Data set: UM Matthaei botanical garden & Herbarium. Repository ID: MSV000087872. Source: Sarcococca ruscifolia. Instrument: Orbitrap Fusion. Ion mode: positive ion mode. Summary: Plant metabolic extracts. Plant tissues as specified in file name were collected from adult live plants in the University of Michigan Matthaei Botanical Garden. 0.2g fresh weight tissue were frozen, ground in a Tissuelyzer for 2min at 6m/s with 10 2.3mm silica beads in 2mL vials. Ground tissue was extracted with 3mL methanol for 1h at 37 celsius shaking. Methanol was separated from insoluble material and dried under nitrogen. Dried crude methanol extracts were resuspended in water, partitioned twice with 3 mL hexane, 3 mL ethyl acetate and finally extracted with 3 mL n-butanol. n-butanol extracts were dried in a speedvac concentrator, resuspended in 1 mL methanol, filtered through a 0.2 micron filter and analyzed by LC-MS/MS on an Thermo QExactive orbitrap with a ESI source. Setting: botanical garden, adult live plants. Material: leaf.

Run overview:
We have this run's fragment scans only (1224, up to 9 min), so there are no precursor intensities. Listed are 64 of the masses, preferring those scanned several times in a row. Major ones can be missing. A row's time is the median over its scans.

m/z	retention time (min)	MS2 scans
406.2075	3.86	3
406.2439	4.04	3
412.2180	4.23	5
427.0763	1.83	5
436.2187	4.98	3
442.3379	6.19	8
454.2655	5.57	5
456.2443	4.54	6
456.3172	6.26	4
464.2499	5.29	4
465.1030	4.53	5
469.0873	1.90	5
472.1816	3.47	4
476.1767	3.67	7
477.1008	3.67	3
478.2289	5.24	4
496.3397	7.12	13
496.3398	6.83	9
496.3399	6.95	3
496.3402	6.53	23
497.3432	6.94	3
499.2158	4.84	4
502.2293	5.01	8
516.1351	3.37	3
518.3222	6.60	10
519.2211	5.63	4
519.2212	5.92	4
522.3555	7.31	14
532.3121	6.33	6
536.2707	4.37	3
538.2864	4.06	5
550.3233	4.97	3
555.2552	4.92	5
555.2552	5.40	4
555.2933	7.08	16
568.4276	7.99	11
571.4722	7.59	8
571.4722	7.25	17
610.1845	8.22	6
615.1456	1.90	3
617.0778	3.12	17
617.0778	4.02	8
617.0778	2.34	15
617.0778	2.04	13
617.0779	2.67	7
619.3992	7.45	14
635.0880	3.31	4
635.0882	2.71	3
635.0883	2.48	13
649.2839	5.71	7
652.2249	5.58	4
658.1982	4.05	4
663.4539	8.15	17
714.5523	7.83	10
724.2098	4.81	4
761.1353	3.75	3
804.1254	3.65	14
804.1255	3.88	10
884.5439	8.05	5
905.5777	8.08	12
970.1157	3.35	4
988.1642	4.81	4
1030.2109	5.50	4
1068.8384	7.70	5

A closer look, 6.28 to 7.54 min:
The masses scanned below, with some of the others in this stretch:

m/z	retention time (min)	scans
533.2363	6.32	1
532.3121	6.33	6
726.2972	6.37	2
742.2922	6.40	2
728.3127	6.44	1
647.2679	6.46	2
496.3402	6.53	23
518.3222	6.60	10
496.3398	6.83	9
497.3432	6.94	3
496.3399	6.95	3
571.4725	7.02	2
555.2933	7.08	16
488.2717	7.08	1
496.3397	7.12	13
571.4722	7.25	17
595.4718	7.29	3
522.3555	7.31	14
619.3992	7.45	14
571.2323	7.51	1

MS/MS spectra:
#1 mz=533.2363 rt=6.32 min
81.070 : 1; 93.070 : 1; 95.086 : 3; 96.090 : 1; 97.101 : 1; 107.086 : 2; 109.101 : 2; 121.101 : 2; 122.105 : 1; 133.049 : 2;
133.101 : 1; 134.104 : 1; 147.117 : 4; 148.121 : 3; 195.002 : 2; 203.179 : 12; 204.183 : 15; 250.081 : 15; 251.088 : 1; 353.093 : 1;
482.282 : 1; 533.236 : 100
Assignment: Best ion formula, uncertain: C26H38NaO10+.
Peaks: m/z 81.070 C6H9+; m/z 93.070 C7H9+; m/z 95.086 C7H11+; m/z 97.101 C7H13+; m/z 107.086 C8H11+; m/z 109.101 C8H13+; m/z 121.101 C9H13+; m/z 133.049 C5H9O4+; m/z 133.101 C10H13+; m/z 147.117 C11H15+; m/z 203.179 C15H23+; m/z 250.081 C11H15NaO5+•; m/z 533.236 C26H38NaO10+ (precursor)

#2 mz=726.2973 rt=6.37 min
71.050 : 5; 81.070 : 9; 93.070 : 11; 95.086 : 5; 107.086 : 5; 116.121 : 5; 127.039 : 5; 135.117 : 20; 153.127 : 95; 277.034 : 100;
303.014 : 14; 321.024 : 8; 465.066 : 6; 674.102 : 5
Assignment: Best ion formula, uncertain: C34H48NO16+. Another ion of the same compound would help confirm this.
Peaks: m/z 71.050 C4H7O+; m/z 81.070 C6H9+; m/z 93.070 C7H9+; m/z 95.086 C7H11+; m/z 107.086 C8H11+; m/z 127.039 C6H7O3+; m/z 135.117 C10H15+; m/z 153.127 C10H17O+; m/z 277.034 C13H9O7+; m/z 321.024 C14H9O9+; m/z 465.066 C20H17O13+

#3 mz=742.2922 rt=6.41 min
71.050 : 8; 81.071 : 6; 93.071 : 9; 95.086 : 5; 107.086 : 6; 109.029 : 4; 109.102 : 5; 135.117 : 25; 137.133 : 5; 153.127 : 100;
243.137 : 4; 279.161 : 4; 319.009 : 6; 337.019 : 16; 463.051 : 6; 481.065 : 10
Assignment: By mass alone: 153.127 C10H17O+, 135.117 C10H15+.

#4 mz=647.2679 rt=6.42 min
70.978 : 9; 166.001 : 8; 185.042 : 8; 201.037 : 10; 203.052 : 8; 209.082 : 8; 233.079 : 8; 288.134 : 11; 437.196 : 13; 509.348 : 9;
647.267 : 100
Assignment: Best ion formula, uncertain: C31H44NaO13+.
Structure candidates for C31H44O13 [M+Na]+, most likely first: CC1(C)OC(C)(O)C2(C)C1CC(=O)C1(C)C2CCC(C)(C(OC2OC(CO)C(O)C(O)C2O)c2ccoc2)C12OC2C(=O)O: 11%; none of these: 89%
Peaks: m/z 185.042 C6H10NaO5+; m/z 201.037 C6H10NaO6+; m/z 203.052 C6H12NaO6+; m/z 209.082 C11H13O4+; m/z 233.079 C11H14NaO4+; m/z 288.134 C15H21NaO4+•; m/z 647.267 C31H44NaO13+ (precursor)

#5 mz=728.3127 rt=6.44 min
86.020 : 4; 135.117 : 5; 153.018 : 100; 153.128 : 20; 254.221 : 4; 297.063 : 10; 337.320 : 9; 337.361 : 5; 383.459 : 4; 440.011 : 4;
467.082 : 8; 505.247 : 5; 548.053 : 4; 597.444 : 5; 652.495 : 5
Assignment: Best ion formula, uncertain: C34H50NO16+.
Peaks: m/z 135.117 C10H15+; m/z 153.018 C7H5O4+; m/z 153.128 C10H17O+; m/z 297.063 C16H11NO5+•; m/z 467.082 C20H19O13+

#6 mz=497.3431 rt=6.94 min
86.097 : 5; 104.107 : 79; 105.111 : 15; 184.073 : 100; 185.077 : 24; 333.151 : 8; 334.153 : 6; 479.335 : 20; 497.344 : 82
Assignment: Ion formula C24H51NO7P+; adduct and structure open. Class: Glycerophospholipids. The selected precursor is its M+1 isotope peak.

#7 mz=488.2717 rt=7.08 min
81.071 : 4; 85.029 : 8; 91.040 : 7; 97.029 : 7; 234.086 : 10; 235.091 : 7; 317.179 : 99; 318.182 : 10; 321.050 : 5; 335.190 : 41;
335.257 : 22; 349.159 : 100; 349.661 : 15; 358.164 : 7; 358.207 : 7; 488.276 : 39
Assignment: By mass alone: 97.029 C5H5O2+, 91.040 C3H7O3+, 85.029 C4H5O2+.

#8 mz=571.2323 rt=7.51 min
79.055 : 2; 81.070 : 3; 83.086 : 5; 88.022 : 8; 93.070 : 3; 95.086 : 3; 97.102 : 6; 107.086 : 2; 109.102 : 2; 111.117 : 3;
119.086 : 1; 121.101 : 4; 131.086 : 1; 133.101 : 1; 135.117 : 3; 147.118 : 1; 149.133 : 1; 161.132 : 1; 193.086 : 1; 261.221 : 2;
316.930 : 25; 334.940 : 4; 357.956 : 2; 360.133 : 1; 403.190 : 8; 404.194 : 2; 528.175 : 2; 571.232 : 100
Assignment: By mass alone: 135.117 C10H15+, 121.101 C9H13+, 119.086 C9H11+, 111.117 C8H15+, 109.102 C8H13+, 107.086 C8H11+, 97.102 C7H13+, 95.086 C7H11+, 93.070 C7H9+, 83.086 C6H11+, 81.070 C6H9+, 79.055 C6H7+.

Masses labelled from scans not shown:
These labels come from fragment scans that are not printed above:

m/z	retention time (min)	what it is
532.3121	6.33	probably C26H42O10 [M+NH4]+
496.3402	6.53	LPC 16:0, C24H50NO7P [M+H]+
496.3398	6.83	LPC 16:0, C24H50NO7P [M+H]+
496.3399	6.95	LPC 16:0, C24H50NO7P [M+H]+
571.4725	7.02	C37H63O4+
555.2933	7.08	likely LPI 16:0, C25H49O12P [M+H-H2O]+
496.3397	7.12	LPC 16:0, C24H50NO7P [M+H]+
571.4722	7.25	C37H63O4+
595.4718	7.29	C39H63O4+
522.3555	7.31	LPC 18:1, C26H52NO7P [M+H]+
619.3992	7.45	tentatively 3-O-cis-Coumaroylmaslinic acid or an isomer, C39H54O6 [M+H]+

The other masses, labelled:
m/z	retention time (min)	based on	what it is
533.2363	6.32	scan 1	tentatively C26H38NaO10+
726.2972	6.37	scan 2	tentatively C34H48NO16+
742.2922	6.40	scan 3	unlabelled
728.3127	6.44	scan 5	tentatively C34H50NO16+
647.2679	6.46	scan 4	tentatively C31H44NaO13+
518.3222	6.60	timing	probably [M+Na]+ of the molecule that gives 496.3402 (LPC 16:0)
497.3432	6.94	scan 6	perhaps an isotope peak of C24H51NO7P+
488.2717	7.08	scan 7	unlabelled
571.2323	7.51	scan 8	unlabelled

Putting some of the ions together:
- At 6.53 min, 2 masses probably come from one molecule, LPC 16:0 (C24H50NO7P): 496.3402 [M+H]+ and 518.3222 [M+Na]+.